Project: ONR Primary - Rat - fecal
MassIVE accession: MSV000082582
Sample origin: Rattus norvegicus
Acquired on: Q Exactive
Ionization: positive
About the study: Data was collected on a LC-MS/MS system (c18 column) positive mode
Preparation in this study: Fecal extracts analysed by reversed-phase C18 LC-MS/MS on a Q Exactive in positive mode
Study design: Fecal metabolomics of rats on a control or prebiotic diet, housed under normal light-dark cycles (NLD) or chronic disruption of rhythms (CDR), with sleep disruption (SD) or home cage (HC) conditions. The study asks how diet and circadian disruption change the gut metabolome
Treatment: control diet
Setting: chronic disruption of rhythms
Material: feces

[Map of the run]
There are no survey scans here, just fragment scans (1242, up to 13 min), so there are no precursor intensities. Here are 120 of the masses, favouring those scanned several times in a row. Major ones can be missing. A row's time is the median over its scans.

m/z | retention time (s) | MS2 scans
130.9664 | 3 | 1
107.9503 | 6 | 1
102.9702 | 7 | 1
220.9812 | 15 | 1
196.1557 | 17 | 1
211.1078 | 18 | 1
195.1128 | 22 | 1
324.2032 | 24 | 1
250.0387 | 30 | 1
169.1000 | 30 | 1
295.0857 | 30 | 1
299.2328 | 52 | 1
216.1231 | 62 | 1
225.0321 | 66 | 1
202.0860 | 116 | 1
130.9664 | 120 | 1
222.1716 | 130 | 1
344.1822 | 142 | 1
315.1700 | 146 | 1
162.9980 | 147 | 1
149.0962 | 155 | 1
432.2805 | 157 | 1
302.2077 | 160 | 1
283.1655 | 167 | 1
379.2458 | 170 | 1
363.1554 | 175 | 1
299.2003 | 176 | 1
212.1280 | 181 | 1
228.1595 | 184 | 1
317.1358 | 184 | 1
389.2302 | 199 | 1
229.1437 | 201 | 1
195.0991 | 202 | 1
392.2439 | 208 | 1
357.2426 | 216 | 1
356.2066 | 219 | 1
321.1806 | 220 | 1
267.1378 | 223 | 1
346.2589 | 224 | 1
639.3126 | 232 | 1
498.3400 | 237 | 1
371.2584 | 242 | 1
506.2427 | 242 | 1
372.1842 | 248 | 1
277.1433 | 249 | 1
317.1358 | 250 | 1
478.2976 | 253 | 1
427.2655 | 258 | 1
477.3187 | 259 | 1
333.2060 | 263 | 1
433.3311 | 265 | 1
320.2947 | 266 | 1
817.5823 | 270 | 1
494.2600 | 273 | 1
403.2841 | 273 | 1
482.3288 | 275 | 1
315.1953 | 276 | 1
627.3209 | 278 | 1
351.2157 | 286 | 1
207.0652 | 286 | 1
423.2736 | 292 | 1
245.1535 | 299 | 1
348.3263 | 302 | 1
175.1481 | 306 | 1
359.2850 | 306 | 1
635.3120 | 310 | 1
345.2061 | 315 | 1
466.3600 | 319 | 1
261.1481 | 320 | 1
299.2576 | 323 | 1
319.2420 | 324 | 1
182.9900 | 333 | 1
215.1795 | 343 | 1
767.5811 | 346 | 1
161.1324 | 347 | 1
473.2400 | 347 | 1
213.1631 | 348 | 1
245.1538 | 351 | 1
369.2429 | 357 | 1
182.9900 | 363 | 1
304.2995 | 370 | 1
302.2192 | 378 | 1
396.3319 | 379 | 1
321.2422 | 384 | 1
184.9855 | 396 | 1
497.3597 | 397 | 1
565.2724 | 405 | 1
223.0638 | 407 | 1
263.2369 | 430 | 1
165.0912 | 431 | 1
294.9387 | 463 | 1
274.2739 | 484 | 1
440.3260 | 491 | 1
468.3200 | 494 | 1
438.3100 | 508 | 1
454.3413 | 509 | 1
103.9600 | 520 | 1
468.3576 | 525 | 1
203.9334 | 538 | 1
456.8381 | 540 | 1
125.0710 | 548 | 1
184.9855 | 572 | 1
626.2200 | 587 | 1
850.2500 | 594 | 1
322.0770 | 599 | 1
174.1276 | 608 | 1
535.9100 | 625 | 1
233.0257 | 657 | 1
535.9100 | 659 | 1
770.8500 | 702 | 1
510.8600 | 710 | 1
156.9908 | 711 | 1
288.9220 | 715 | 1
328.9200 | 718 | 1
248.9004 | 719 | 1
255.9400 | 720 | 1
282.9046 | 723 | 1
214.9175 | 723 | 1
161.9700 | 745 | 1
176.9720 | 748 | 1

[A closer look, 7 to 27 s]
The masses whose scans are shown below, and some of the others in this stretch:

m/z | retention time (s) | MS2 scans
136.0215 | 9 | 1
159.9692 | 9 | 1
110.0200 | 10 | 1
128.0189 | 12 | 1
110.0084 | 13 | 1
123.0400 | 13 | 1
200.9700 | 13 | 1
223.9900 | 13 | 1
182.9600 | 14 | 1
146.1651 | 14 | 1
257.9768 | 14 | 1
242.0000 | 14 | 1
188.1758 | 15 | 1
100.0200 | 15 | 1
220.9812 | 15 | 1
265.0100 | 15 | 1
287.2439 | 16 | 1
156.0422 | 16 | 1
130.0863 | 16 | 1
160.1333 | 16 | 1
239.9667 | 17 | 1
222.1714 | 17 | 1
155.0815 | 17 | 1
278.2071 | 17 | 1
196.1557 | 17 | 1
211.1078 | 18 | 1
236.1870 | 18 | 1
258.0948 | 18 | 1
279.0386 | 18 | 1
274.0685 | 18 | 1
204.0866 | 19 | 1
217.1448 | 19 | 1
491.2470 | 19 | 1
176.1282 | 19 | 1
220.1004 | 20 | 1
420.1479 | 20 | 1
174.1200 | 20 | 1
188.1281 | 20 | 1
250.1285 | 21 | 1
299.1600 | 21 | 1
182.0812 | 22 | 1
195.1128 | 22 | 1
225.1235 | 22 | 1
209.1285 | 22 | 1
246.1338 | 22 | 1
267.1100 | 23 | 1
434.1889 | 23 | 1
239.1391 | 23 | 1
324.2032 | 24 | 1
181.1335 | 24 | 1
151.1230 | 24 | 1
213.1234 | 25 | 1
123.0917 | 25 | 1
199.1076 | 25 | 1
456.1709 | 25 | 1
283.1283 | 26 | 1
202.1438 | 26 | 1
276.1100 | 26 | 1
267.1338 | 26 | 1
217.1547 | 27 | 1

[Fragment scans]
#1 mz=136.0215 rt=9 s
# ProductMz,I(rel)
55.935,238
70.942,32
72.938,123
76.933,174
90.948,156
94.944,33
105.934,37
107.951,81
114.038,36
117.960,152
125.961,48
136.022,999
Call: Reads as inorganic or metal-containing ion. Estimated probability 0.80.

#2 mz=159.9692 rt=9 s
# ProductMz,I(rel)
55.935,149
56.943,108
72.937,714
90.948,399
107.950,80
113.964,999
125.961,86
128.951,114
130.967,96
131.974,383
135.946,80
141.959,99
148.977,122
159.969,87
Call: Reads as inorganic or metal-containing ion. Estimated probability 0.80.

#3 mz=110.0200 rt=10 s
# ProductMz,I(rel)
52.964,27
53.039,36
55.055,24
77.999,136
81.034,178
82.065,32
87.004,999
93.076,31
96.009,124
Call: Reads as inorganic or metal-containing ion. A better scan would help confirm this. Estimated probability 0.90.

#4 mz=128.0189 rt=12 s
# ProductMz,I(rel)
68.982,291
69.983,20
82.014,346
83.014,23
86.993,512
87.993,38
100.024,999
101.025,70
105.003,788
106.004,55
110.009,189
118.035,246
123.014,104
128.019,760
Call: Probably not a sample metabolite as such: magnesium adduct ion, MgC3H6NO3+. Estimated probability 0.73.

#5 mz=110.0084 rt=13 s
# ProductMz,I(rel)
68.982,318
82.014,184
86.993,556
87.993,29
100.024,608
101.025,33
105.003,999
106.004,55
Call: Probably not a sample metabolite as such: magnesium adduct ion, MgC3H4NO2+. Estimated probability 0.96.

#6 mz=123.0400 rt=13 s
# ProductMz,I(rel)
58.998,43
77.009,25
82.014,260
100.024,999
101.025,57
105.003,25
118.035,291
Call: Probably not a sample metabolite as such: magnesium adduct ion, MgC4H7N2O+. Estimated probability 0.89.

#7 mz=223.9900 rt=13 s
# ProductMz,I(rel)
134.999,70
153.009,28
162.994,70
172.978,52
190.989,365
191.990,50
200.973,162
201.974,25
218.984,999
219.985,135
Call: Reads as metal adduct ion. Estimated probability 0.58.

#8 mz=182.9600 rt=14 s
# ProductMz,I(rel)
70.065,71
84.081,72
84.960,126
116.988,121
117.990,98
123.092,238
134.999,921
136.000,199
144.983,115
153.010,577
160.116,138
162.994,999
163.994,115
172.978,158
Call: No formula scored well. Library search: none.

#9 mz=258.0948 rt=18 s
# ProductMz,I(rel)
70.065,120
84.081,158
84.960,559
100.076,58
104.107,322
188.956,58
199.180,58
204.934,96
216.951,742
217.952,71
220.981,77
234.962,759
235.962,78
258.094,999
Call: Ion formula probably C9H17NNaO6+. This ion alone may not settle the call. Some main peaks are unassigned, so the spectrum may be mixed.

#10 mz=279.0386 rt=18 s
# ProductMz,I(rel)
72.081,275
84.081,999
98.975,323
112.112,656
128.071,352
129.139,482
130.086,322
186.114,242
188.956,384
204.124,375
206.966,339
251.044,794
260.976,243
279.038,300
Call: Reads as metal adduct ion. Estimated probability 0.57.

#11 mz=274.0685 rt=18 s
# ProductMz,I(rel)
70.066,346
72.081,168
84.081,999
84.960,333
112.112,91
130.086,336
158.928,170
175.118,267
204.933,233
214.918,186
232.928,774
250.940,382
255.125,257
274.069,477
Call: Fragments with one fitting formula: 130.086 C6H12NO2+, 84.081 C5H10N+, 72.081 C4H10N+, 70.066 C4H8N+. Often a marker: 84.081 (lysine or pipecolate immonium), 70.066 (proline immonium); isomers are possible. No formula scored well. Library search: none.

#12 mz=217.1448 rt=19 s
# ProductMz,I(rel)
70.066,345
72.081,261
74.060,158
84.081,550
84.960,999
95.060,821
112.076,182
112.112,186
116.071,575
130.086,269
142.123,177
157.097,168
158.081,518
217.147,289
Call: Fragments with one fitting formula: 142.123 C8H16NO+, 112.112 C7H14N+, 95.060 C5H7N2+, 84.081 C5H10N+, 70.066 C4H8N+. Often a marker: 84.081 (lysine or pipecolate immonium), 70.066 (proline immonium); isomers are possible. No formula scored well. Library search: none.

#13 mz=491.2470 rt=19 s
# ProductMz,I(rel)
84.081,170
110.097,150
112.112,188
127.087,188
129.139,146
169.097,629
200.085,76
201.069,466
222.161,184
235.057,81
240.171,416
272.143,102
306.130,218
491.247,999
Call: Fragments with one fitting formula: 169.097 C8H13N2O2+, 129.139 C7H17N2+, 127.087 C6H11N2O+, 112.112 C7H14N+, 110.097 C7H12N+, 84.081 C5H10N+. Often a marker: 84.081 (lysine or pipecolate immonium); isomers are possible. No formula scored well. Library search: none.

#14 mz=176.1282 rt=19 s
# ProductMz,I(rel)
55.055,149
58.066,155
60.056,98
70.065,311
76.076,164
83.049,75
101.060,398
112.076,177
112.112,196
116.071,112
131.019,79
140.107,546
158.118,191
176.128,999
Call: [M+H]+ of C8H17NO3; best candidate, uncertain: 5-(2-hydroxypropylamino)pentanoic acid, CC(O)CNCCCCC(=O)O. Estimated probability 0.61.
Assigned peaks: 176.128: C8H18NO3+ precursor; 158.118: C8H16NO2+ (H2O lost); 140.107: C8H14NO+ (2 H2O lost); 116.071: C5H10NO2+ (C3H8O lost); 112.112: C7H14N+ (CH2O2 + H2O lost); 112.076: C6H10NO+; 101.060: C5H9O2+ (C3H9NO lost); 83.049: C5H7O+; 76.076: C3H10NO+; 70.065: C4H8N+; 58.066: C3H8N+; 55.055: C4H7+
Structure candidates for C8H17NO3 [M+H]+, most likely first: 5-(2-hydroxypropylamino)pentanoic acid, CC(O)CNCCCCC(=O)O 0.61; 5-(3-hydroxypropylamino)pentanoic acid, O=C(O)CCCCNCCCO 0.09; none of these 0.30

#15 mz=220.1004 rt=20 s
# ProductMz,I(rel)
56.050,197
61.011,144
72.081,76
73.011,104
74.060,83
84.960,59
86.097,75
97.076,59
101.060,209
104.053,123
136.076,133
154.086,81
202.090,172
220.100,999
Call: Likely formula C9H17NO3S ([M+H]+, ion C9H18NO3S+). Estimated probability 0.76. Likely class: Carboxylic acids and derivatives.
Assigned peaks: 220.100: C9H18NO3S+ precursor; 202.090: C9H16NO2S+ (H2O lost); 154.086: C8H12NO2+; 136.076: C8H10NO+; 104.053: C4H10NS+; 101.060: C5H9O2+; 86.097: C5H12N+; 74.060: C3H8NO+; 73.011: C3H5S+; 72.081: C4H10N+; 61.011: C2H5S+; 56.050: C3H6N+

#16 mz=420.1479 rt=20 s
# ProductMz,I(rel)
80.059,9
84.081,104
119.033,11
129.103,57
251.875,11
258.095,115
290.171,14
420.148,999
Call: Likely formula C15H27NO11 ([M+Na]+, ion C15H27NNaO11+). Estimated probability 0.80.
Assigned peaks: 420.148: C15H27NNaO11+ precursor; 258.095: C9H17NNaO6+; 84.081: C5H10N+

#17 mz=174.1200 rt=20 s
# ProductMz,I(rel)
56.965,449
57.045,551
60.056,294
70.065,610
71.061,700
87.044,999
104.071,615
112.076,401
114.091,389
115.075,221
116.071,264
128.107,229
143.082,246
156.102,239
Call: No formula scored well. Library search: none.

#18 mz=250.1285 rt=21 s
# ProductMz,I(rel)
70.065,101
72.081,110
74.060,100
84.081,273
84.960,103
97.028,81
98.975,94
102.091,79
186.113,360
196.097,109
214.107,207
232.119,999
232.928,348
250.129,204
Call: Likely formula C10H19NO6 ([M+H]+, ion C10H20NO6+). Estimated probability 0.90.
Assigned peaks: 250.129: C10H20NO6+ precursor; 232.119: C10H18NO5+ (H2O lost); 214.107: C10H16NO4+ (2 H2O lost); 196.097: C10H14NO3+ (3 H2O lost); 186.113: C9H16NO3+ (CH2O2 + H2O lost); 102.091: C5H12NO+; 97.028: C5H5O2+; 84.081: C5H10N+; 74.060: C3H8NO+; 72.081: C4H10N+; 70.065: C4H8N+
Structure candidates for C10H19NO6 [M+H]+, most likely first: N-butyl-2,3,4,5-tetrahydroxy-6-oxohexanamide, CCCCNC(=O)C(O)C(O)C(O)C(O)C=O 0.09; Conagenin, CC(O)C(C)C(O)C(=O)NC(C)(CO)C(=O)O 0.08; CC(C)C(NCC(=O)C(O)C(O)CO)C(=O)O 0.04; none of these 0.79

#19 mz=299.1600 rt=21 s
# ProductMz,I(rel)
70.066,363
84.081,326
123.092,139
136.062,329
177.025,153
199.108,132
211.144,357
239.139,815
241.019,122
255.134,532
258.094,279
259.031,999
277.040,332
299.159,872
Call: Ion formula probably C14H23N2O5+. This ion alone may not settle the call. Estimated probability 0.60.
Assigned peaks: 299.159: C14H23N2O5+ precursor; 255.134: C12H19N2O4+ (C2H4O lost); 239.139: C12H19N2O3+ (C2H4O2 lost); 211.144: C11H19N2O2+ (C3H4O3 lost); 199.108: C9H15N2O3+; 123.092: C7H11N2+; 84.081: C5H10N+; 70.066: C4H8N+

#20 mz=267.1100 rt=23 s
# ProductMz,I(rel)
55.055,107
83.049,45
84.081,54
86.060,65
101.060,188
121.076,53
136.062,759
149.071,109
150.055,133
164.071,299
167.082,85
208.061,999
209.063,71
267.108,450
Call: Fragments with one fitting formula: 167.082 C8H11N2O2+, 121.076 C7H9N2+, 101.060 C5H9O2+, 86.060 C4H8NO+, 84.081 C5H10N+, 55.055 C4H7+. No formula scored well. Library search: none.

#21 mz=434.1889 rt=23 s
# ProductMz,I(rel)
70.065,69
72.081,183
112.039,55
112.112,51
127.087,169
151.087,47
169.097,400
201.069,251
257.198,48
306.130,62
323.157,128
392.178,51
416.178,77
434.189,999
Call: Likely formula C17H31N5O4S2 ([M+H]+, ion C17H32N5O4S2+). Estimated probability 0.87. Likely class: Carboxylic acids and derivatives.
Assigned peaks: 434.189: C17H32N5O4S2+ precursor; 416.178: C17H30N5O3S2+ (H2O lost); 392.178: C15H30N5O3S2+ (C2H2O lost); 323.157: C12H27N4O2S2+; 306.130: C12H24N3O2S2+; 257.198: C12H25N4O2+; 169.097: C8H13N2O2+; 151.087: C8H11N2O+; 127.087: C6H11N2O+; 112.112: C7H14N+; 112.039: C5H6NO2+; 72.081: C4H10N+; 70.065: C4H8N+

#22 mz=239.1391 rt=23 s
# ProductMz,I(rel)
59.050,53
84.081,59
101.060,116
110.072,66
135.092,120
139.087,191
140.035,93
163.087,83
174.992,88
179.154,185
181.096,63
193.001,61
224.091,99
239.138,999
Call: Composition C12H19N2O3+; not identified further. A better scan would help confirm this. Estimated probability 0.92.
Assigned peaks: 239.138: C12H19N2O3+ precursor; 181.096: C9H13N2O2+ (C3H6O lost); 163.087: C9H11N2O+ (C3H8O2 lost); 140.035: C6H6NO3+ (C6H13N lost); 139.087: C7H11N2O+; 135.092: C8H11N2+; 101.060: C5H9O2+; 84.081: C5H10N+; 59.050: C3H7O+

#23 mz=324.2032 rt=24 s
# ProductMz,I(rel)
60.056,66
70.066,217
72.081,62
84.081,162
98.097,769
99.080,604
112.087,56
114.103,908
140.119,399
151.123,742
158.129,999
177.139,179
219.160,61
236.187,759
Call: Fragments with one fitting formula: 158.129 C7H16N3O+, 151.123 C9H15N2+, 114.103 C5H12N3+, 112.087 C5H10N3+, 98.097 C6H12N+, 84.081 C5H10N+, 72.081 C4H10N+, 70.066 C4H8N+. Often a marker: 84.081 (lysine or pipecolate immonium), 70.066 (proline immonium); isomers are possible. Ranked ion formulas (unconfirmed): C15H26N5O3+ 0.43. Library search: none.

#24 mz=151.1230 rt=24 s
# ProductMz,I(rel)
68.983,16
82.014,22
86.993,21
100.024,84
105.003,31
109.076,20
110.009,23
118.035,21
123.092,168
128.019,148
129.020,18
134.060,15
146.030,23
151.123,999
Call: Composition C9H15N2+; not identified further. A better scan would help confirm this.

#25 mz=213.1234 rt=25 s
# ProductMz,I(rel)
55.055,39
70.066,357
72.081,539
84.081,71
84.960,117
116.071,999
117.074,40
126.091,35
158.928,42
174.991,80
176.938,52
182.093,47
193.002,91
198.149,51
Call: Likely Pro-Pro, O=C(O)C1CCCN1C(=O)C1CCCN1 or a close isomer (C10H16N2O3, [M+H]+). Estimated probability 0.72. Likely class: Carboxylic acids and derivatives. A better scan would help confirm this.
Assigned peaks: 116.071: C5H10NO2+ (C5H7NO lost); 84.081: C5H10N+; 72.081: C4H10N+; 70.066: C4H8N+

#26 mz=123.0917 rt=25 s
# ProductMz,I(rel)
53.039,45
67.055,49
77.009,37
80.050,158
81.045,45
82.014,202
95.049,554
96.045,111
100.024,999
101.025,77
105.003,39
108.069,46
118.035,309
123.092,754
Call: Ion formula probably C7H11N2+. A better scan would help confirm this. Some main peaks are unassigned, so the spectrum may be mixed.

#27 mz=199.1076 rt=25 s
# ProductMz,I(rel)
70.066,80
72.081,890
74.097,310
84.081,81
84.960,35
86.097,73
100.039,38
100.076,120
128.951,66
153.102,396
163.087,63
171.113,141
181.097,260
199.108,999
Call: Composition C9H15N2O3+; not identified further. Estimated probability 0.99.
Assigned peaks: 199.108: C9H15N2O3+ precursor; 181.097: C9H13N2O2+ (H2O lost); 171.113: C8H15N2O2+ (CO lost); 163.087: C9H11N2O+ (2 H2O lost); 153.102: C8H13N2O+ (CH2O2 lost); 100.076: C5H10NO+ (C4H5NO2 lost); 100.039: C4H6NO2+ (C5H9NO lost); 86.097: C5H12N+; 84.081: C5H10N+; 74.097: C4H12N+; 72.081: C4H10N+; 70.066: C4H8N+
Structure candidates, most likely first: 1-[(2S)-2-amino-3-methylbutanoyl]pyrrolidine-2,5-dione, CC(C)C(N)C(=O)N1C(=O)CCC1=O as [M+H]+ 0.10; 2-[(2-acetamidoacetyl)amino]-3-methylbutanoic acid, CC(=O)NCC(=O)NC(C(=O)O)C(C)C as [M+H-H2O]+ 0.03; CC(=O)C1NC(=O)C(C(C)C)NC1=O as [M+H]+ (in silico) 0.03; none of these 0.84

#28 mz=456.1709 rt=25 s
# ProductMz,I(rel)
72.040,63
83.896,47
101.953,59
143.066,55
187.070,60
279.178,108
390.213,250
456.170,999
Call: Appears at about the same time as scan 21, and the two masses fit one molecule, C17H31N5O4S2, as [M+H]+ there and [M+Na]+ here. So this ion is probably C17H31N5NaO4S2+.
Assigned peaks: 456.170: C17H31N5NaO4S2+ precursor; 390.213: C17H29N5NaO4+ (H2S2 lost); 279.178: C15H25N3S+•; 187.070: C5H9N5O3+•

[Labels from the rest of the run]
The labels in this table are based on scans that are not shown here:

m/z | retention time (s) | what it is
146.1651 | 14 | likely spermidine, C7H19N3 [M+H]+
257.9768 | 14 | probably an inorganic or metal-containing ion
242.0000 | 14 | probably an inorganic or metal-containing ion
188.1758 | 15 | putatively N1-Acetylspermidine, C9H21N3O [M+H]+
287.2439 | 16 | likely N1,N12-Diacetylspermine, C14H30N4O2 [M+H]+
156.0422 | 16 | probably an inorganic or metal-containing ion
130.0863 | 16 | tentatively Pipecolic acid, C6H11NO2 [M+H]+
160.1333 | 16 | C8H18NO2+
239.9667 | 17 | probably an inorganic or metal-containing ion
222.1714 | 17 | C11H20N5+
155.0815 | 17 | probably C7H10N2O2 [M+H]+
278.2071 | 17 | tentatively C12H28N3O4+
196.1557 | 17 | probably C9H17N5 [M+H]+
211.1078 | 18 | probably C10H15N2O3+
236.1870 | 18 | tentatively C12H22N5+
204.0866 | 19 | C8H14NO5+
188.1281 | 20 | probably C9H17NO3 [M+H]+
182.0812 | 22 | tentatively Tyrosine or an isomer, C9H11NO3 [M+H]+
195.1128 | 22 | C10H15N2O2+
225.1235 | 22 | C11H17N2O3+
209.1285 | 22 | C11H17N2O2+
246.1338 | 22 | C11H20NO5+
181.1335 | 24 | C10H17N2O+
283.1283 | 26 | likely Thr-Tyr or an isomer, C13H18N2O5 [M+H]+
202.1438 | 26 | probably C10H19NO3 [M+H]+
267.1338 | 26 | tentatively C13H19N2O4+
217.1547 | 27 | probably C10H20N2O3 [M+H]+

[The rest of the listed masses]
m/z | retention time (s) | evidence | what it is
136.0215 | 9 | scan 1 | probably an inorganic or metal-containing ion
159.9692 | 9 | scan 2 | probably an inorganic or metal-containing ion
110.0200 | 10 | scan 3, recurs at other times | probably an inorganic or metal-containing ion (perhaps background, or a peak's tail)
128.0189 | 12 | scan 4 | probably a magnesium adduct ion
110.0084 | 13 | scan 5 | probably a magnesium adduct ion
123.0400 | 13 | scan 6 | probably a magnesium adduct ion
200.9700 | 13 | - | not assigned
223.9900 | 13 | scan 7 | probably a metal adduct ion
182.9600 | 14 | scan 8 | not assigned
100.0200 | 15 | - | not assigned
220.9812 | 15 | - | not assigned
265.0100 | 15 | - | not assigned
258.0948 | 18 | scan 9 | tentatively C9H17NNaO6+ (the spectrum may be mixed)
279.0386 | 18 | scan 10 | probably a metal adduct ion
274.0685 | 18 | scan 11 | not assigned
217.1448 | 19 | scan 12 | not assigned
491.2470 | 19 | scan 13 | not assigned
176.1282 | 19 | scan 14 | tentatively 5-(2-hydroxypropylamino)pentanoic acid, C8H17NO3 [M+H]+
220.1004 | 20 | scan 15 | probably C9H17NO3S [M+H]+
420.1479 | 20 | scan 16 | probably C15H27NO11 [M+Na]+
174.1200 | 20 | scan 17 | not assigned
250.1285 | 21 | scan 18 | probably C10H19NO6 [M+H]+
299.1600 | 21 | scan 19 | tentatively C14H23N2O5+
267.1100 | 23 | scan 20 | not assigned
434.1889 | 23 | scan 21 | probably C17H31N5O4S2 [M+H]+
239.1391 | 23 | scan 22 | probably C12H19N2O3+
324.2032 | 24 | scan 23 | not assigned
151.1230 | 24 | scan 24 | probably C9H15N2+
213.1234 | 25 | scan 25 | likely Pro-Pro or an isomer, C10H16N2O3 [M+H]+
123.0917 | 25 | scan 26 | tentatively C7H11N2+ (the spectrum may be mixed)
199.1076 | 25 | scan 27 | C9H15N2O3+
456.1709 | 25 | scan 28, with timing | probably [M+Na]+ of the molecule that gives 434.1889 (C17H31N5O4S2)
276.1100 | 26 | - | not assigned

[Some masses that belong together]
- At 23 s, 2 masses probably come from one molecule, C17H31N5O4S2: 434.1889 [M+H]+ and 456.1709 [M+Na]+.